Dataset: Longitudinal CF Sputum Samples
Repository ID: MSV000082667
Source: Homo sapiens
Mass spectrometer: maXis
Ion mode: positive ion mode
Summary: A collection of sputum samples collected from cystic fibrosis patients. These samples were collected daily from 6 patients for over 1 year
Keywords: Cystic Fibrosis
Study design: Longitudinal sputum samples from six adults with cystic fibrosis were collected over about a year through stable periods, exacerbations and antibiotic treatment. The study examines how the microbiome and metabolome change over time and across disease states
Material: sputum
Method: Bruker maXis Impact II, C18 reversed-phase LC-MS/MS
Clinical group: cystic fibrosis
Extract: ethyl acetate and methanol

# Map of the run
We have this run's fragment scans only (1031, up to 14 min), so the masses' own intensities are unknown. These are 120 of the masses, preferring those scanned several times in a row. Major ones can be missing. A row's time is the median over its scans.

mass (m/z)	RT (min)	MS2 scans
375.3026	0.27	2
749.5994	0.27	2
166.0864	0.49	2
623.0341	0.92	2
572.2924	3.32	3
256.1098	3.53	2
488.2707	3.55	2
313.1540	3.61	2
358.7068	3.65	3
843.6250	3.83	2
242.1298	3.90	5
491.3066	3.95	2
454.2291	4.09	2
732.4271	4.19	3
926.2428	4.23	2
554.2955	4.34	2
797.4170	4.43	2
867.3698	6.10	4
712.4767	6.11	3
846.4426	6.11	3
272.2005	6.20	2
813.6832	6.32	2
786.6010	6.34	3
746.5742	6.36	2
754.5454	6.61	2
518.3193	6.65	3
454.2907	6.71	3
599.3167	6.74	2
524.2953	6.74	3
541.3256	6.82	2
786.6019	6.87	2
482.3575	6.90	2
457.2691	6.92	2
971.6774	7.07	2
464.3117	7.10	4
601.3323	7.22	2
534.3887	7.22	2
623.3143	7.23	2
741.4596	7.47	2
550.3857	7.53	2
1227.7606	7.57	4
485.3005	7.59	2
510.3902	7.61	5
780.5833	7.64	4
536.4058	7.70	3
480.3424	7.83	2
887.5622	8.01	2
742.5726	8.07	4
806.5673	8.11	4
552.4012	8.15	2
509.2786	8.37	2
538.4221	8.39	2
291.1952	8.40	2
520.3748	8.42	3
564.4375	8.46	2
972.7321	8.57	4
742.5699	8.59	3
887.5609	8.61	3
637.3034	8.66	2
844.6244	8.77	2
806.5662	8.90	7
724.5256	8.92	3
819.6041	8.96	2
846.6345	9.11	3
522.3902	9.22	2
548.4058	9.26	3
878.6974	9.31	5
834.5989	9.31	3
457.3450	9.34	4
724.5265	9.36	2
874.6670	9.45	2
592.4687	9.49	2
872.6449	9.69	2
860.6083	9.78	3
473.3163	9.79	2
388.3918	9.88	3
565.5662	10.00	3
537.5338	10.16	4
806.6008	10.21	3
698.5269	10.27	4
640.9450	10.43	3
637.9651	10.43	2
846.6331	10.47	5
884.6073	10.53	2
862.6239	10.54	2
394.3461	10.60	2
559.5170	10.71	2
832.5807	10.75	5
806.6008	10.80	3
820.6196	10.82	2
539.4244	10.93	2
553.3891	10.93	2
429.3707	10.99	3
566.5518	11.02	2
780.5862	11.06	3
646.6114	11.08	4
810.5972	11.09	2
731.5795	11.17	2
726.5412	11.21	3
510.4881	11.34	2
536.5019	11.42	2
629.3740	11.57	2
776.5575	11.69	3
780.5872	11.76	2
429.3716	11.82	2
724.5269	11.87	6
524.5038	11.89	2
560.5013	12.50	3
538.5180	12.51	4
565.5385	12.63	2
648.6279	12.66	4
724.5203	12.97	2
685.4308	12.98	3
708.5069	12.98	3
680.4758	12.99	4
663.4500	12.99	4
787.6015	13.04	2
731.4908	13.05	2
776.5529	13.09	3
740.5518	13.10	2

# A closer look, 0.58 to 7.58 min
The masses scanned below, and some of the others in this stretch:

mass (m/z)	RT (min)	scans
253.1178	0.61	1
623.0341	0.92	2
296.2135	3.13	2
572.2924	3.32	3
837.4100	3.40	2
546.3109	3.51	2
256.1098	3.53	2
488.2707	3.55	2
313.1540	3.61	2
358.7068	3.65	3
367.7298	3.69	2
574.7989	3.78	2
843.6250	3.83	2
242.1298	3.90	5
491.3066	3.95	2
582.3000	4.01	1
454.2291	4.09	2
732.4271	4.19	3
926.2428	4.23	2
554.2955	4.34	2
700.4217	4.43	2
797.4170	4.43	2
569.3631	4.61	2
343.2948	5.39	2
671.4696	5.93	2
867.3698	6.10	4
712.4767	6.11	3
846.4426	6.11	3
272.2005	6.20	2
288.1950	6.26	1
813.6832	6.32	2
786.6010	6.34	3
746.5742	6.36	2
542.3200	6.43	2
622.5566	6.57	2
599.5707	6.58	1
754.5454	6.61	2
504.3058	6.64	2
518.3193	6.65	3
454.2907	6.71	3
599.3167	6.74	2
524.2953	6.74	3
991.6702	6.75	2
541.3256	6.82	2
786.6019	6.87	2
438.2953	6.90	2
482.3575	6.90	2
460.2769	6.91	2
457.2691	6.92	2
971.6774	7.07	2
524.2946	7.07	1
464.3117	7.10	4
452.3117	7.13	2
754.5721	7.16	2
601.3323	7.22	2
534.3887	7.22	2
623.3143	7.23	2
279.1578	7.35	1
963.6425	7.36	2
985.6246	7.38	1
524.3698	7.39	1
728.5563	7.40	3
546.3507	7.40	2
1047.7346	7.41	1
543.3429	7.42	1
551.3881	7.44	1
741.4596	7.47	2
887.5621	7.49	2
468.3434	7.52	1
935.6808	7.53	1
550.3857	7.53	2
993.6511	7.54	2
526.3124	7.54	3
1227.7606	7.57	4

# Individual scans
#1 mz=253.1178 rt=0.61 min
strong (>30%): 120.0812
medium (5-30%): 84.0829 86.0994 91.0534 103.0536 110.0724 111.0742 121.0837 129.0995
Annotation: Likely H-Phe-Ser-OH, NC(Cc1ccccc1)C(=O)NC(CO)C(=O)O or a close isomer (C12H16N2O4, [M+H]+).
Peaks:
- 91.0534 C7H7+
- 103.0536 C8H7+
- 120.0812 C8H10N+

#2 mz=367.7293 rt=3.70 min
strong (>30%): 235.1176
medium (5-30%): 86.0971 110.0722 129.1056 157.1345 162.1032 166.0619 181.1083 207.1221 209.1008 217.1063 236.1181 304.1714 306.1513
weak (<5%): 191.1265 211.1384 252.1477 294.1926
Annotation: Fragments with one fitting formula: 157.1345 C8H17N2O+, 86.0971 C5H12N+. Often a marker: 86.0971 (leucine or isoleucine immonium); isomers are possible. Formula: undetermined. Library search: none.

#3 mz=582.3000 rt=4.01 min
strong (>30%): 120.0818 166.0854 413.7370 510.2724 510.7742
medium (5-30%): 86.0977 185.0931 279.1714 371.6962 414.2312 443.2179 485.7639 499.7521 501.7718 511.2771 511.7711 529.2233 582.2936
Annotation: Fragments with one fitting formula: 120.0818 C8H10N+, 86.0977 C5H12N+. Often a marker: 120.0818 (phenylalanine immonium), 86.0977 (leucine or isoleucine immonium); isomers are possible. Formula: undetermined. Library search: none.

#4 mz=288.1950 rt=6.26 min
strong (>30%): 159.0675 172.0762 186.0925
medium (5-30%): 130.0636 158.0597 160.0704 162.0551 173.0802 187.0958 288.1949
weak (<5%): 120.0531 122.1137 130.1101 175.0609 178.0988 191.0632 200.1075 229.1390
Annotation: Ion formula C18H26NO2+; adduct and structure open. Likely class: Quinolines and derivatives.
Peaks:
- 158.0597 C10H8NO+
- 159.0675 C10H9NO+•
- 162.0551 C9H8NO2+
- 172.0762 C11H10NO+
- 186.0925 C12H12NO+
- 200.1075 C13H14NO+
- 288.1949 C18H26NO2+ (precursor)

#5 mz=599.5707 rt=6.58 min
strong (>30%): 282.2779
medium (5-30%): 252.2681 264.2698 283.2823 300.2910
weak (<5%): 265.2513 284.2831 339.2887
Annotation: Ion formula C36H75N2O4+; adduct and structure open.
Peaks:
- 252.2681 C17H34N+
- 264.2698 C18H34N+
- 282.2779 C18H36NO+
- 300.2910 C18H38NO2+

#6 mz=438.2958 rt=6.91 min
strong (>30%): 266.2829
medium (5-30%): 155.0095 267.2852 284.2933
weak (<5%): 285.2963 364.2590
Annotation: [M+H]+ of LPE O-16:1, C21H44NO6P; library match, given at the level the spectrum supports. The chain is known only by its carbons and double bonds.
Peaks:
- 155.0095 C3H8O5P+
- 266.2829 C18H36N+
- 284.2933 C18H38NO+
- 364.2590 C18H39NO4P+

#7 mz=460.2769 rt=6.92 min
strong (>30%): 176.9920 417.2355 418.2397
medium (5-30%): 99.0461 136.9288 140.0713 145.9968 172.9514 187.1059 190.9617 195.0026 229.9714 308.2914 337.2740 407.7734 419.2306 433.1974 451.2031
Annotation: Elutes with scan 6, and together they fit one molecule, C21H44NO6P, as [M+H]+ there and [M+Na]+ here. A weak lead: LPE O-16:1, C21H44NO6P, [M+Na]+.
Peaks:
- 140.0713 C7H10NO2+
- 145.9968 C2H6NNaO3P+
- 176.9920 C3H7NaO5P+
- 195.0026 C3H9NaO6P+
- 308.2914 C18H39NNaO+
- 417.2355 C19H39NaO6P+

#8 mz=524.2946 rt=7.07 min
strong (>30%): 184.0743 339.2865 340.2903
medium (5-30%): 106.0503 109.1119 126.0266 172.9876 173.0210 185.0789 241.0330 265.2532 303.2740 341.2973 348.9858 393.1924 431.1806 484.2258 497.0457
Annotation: Probably LPS 18:1, C24H46NO9P, as [M+H]+.
Peaks:
- 106.0503 C3H8NO3+
- 173.0210 C3H10O6P+
- 265.2532 C18H33O+

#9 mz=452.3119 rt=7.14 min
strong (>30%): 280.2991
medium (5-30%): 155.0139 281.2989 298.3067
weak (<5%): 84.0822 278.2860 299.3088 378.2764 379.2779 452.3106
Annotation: A weak lead: LPE O-17:1, C22H46NO6P, [M+H]+. A better scan would help confirm this.
Peaks:
- 280.2991 C19H38N+
- 378.2764 C19H41NO4P+
- 452.3106 C22H47NO6P+ (precursor)

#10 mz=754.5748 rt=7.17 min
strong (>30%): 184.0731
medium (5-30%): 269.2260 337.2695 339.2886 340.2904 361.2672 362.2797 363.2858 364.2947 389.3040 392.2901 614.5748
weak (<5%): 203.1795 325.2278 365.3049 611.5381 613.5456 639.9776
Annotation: Ion formula probably C43H81NO7P+. Likely class: Glycerophospholipids.
Peaks:
- 203.1795 C15H23+
- 269.2260 C20H29+
- 339.2886 C21H39O3+
- 362.2797 C19H41NO3P+
- 365.3049 C23H41O3+
- 389.3040 C25H41O3+
- 392.2901 C20H43NO4P+
- 611.5381 C41H71O3+

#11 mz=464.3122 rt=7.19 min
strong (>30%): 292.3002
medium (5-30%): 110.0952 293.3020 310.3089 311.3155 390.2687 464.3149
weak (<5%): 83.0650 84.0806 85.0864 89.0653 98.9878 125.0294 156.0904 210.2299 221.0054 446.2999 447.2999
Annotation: A weak lead: LPE O-18:2, C23H46NO6P, [M+H]+. A better scan would help confirm this.
Peaks:
- 292.3002 C20H38N+
- 310.3089 C20H40NO+
- 464.3149 C23H47NO6P+ (precursor)

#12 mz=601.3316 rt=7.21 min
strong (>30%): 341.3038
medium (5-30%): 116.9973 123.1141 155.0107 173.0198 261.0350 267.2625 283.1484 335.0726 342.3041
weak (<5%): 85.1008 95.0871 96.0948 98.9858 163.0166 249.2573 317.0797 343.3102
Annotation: Probably LPI 18:0, C27H53O12P, as [M+H]+.
Peaks:
- 85.1008 C6H13+
- 155.0107 C3H8O5P+
- 249.2573 C18H33+
- 283.1484 C22H19+
- 335.0726 C9H20O11P+
- 341.3038 C21H41O3+

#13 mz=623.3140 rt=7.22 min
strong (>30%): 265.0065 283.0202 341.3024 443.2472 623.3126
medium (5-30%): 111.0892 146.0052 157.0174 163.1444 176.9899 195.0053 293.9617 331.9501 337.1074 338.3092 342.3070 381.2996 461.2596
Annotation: Appears at about the same time as scan 12, and the two masses fit one molecule, C27H53O12P, as [M+H]+ there and [M+Na]+ here. A weak lead: LPI 18:0, C27H53O12P, [M+Na]+.

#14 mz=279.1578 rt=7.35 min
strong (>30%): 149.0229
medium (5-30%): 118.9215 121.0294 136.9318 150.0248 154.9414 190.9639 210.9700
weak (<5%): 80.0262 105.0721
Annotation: Ion formula probably C16H23O4+.
Ranked candidates for C16H22O4 [M+H]+:
- Dibutyl phthalate, CCCCOC(=O)c1ccccc1C(=O)OCCCC, p=0.20
- Diisobutyl phthalate, CC(C)COC(=O)c1ccccc1C(=O)OCC(C)C, p=0.06
- other, p=0.74
Peaks:
- 121.0294 C7H5O2+
- 149.0229 C8H5O3+

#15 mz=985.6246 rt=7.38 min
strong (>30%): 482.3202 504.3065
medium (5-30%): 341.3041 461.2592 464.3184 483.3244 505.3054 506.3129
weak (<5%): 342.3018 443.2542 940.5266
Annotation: Ion formula probably C46H96N2NaO14P2+.

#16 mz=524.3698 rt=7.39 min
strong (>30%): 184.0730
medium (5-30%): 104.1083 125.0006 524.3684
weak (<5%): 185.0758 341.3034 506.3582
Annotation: [M+H]+ of LPC 18:0, C26H54NO7P (rule-based lipid annotation). The spectrum gives chain length, not branching or attachment site.
Peaks:
- 104.1083 C5H14NO+
- 125.0006 C2H6O4P+
- 341.3034 C21H41O3+
- 524.3684 C26H55NO7P+ (precursor)

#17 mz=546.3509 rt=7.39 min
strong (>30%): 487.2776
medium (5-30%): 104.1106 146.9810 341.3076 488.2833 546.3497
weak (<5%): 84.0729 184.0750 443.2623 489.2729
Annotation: Comes out with scan 16, and the two masses fit one molecule, C26H54NO7P, as [M+H]+ there and [M+Na]+ here. A weak lead: LPC 18:0, C26H54NO7P, [M+Na]+.
Peaks:
- 146.9810 C2H5NaO4P+
- 487.2776 C23H45NaO7P+
- 546.3497 C26H54NNaO7P+ (precursor)

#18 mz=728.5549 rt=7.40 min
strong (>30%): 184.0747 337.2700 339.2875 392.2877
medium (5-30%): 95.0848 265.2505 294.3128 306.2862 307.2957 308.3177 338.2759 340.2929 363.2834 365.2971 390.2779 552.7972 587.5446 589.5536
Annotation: Ion formula C41H79NO7P+; adduct and structure open.

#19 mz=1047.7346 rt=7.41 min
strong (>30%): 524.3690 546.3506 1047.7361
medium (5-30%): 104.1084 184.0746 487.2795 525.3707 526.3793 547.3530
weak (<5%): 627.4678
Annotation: Comes out with scan 16, and together they fit one molecule, C26H54NO7P, as [M+H]+ there and [2M+H]+ here. That would make the ion C52H109N2O14P2+.

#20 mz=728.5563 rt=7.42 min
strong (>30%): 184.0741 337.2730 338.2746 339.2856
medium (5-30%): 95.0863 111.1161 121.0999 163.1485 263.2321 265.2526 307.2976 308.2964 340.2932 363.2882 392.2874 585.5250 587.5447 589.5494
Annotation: Ion formula C41H79NO7P+; adduct and structure open. Likely class: Glycerophospholipids.
Peaks:
- 95.0863 C7H11+
- 111.1161 C8H15+
- 163.1485 C12H19+
- 265.2526 C18H33O+
- 308.2964 C20H38NO+
- 337.2730 C21H37O3+
- 363.2882 C23H39O3+
- 585.5250 C39H69O3+
- 587.5447 C39H71O3+

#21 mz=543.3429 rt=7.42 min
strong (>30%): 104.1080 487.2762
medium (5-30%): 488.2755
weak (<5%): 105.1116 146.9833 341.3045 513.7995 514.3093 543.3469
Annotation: A weak lead: LPS 18:0, C24H48NO9P, [M+NH4]+. Another ion of the same compound would help confirm this.
Peaks:
- 104.1080 C5H14NO+
- 341.3045 C21H41O3+
- 487.2762 C20H44N2O9P+
- 543.3469 C24H52N2O9P+ (precursor)

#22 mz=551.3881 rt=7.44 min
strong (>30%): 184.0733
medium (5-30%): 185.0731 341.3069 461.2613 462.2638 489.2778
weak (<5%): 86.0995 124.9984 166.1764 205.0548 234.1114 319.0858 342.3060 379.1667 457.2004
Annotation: Probably LPC 20:1, C28H56NO7P, as [M+H]+. What was isolated is the M+1 isotope of that ion.

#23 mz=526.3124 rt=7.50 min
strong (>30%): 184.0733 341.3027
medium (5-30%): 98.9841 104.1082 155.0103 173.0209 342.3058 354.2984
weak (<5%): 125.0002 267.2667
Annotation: Ion formula C24H49NO9P+; adduct and structure open.

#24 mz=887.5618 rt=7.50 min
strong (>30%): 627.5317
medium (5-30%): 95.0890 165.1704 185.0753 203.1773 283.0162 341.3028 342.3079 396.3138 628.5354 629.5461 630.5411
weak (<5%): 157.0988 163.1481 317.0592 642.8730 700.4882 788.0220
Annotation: Probably PI 38:4, C47H83O13P, as [M+H]+.
Peaks:
- 163.1481 C12H19+
- 283.0162 C15H8O4P+

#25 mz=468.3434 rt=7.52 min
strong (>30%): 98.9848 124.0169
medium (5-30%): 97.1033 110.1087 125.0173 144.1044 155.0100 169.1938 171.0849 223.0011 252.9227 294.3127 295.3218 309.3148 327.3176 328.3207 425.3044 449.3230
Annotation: Ion formula probably C23H51NO6P+.
Peaks:
- 98.9848 H4O4P+
- 124.0169 C2H7NO3P+
- 155.0100 C3H8O5P+
- 309.3148 C21H41O+
- 328.3207 C20H42NO2+
- 425.3044 C21H46O6P+

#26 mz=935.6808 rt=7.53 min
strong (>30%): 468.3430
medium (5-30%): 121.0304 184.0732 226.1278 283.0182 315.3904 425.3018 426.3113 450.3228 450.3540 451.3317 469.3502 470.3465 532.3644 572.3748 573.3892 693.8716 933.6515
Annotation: Ion formula C46H101N2O12P2+; adduct and structure open. A better scan would help confirm this.
Peaks:
- 226.1278 C8H20NO6+
- 450.3228 C26H44NO5+
- 532.3644 C24H55NO9P+

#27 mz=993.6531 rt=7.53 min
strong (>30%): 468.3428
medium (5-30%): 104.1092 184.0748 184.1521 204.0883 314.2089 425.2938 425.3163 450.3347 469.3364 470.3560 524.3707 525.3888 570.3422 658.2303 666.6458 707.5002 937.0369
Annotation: Ion formula probably C54H98KO13+. Another ion of the same compound would help confirm this.
Peaks:
- 425.3163 C27H46KO+
- 450.3347 C27H46O5+•
- 468.3428 C27H48O6+•
- 469.3364 C23H49O9+

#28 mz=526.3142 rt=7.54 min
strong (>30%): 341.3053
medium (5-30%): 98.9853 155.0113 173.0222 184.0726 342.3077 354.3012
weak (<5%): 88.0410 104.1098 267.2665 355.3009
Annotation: A weak lead: LPS 18:0, C24H48NO9P, [M+H]+.
Peaks:
- 98.9853 H4O4P+
- 155.0113 C3H8O5P+
- 173.0222 C3H10O6P+
- 341.3053 C21H41O3+
- 354.3012 C21H40NO3+

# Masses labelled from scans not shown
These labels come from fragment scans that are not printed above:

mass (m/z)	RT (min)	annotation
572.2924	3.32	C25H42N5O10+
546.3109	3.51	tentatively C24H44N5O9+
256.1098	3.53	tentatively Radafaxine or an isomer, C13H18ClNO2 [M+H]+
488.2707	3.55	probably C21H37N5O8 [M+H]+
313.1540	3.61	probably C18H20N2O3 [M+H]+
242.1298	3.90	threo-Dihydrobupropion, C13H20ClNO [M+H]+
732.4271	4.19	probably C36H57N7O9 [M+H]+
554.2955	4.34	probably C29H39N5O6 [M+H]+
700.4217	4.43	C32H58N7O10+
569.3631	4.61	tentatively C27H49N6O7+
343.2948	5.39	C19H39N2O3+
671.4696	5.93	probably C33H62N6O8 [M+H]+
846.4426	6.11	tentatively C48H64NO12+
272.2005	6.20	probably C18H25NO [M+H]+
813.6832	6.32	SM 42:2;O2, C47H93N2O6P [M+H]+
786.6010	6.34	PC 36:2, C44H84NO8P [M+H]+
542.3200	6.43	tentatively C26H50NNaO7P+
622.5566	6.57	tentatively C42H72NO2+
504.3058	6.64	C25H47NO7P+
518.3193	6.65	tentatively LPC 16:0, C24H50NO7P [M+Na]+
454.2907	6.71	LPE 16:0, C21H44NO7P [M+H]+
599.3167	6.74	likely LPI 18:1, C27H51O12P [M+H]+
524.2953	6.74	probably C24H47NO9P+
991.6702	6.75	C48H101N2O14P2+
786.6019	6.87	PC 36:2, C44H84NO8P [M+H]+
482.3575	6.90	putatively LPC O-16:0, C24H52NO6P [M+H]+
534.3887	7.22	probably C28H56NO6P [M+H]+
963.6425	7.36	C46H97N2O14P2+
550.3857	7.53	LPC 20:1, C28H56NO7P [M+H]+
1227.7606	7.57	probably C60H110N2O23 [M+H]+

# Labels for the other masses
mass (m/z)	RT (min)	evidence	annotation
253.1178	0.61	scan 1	likely H-Phe-Ser-OH or an isomer, C12H16N2O4 [M+H]+
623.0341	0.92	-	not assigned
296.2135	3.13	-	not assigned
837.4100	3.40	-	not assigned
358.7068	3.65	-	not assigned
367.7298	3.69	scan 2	not assigned
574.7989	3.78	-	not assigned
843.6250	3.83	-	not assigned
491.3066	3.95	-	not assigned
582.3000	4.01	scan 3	not assigned
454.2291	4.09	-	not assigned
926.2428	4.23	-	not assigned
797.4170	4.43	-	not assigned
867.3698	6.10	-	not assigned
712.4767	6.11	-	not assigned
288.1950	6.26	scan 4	C18H26NO2+
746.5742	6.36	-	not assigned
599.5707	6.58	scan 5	C36H75N2O4+
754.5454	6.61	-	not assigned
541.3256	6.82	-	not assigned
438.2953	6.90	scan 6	putatively LPE O-16:1, C21H44NO6P [M+H]+
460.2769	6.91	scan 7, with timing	probably [M+Na]+ of the molecule that gives 438.2953 (putatively LPE O-16:1)
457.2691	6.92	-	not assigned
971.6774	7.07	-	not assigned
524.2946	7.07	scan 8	likely LPS 18:1, C24H46NO9P [M+H]+
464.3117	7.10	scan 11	tentatively LPE O-18:2, C23H46NO6P [M+H]+
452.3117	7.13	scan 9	tentatively LPE O-17:1, C22H46NO6P [M+H]+
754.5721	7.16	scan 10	tentatively C43H81NO7P+
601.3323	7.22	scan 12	likely LPI 18:0, C27H53O12P [M+H]+
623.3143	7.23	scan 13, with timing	probably [M+Na]+ of the molecule that gives 601.3323 (likely LPI 18:0)
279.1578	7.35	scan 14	tentatively C16H23O4+
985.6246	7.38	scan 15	tentatively C46H96N2NaO14P2+
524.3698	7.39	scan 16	LPC 18:0, C26H54NO7P [M+H]+
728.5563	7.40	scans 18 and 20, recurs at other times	probably C41H79NO7P+ (perhaps background, or a peak's tail)
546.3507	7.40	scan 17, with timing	probably [M+Na]+ of the molecule that gives 524.3698 (LPC 18:0)
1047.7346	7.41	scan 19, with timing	probably [2M+H]+ of the molecule that gives 524.3698 (LPC 18:0)
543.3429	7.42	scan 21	tentatively LPS 18:0, C24H48NO9P [M+NH4]+
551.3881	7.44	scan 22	perhaps an isotope peak of C28H57NO7P+
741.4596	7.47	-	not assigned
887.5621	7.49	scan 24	likely PI 38:4, C47H83O13P [M+H]+
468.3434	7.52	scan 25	tentatively C23H51NO6P+
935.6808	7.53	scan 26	probably C46H101N2O12P2+
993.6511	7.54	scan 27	tentatively C54H98KO13+
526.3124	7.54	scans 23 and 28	tentatively LPS 18:0, C24H48NO9P [M+H]+

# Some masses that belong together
- At 6.90 min, 2 masses probably come from one molecule, putatively LPE O-16:1 (C21H44NO6P): 438.2953 [M+H]+ and 460.2769 [M+Na]+.
- At 7.22 min, 2 masses probably come from one molecule, likely LPI 18:0 (C27H53O12P): 601.3323 [M+H]+ and 623.3143 [M+Na]+.
- At 7.39 min, 3 masses probably come from one molecule, LPC 18:0 (C26H54NO7P): 524.3698 [M+H]+, 546.3507 [M+Na]+ and 1047.7346 [2M+H]+.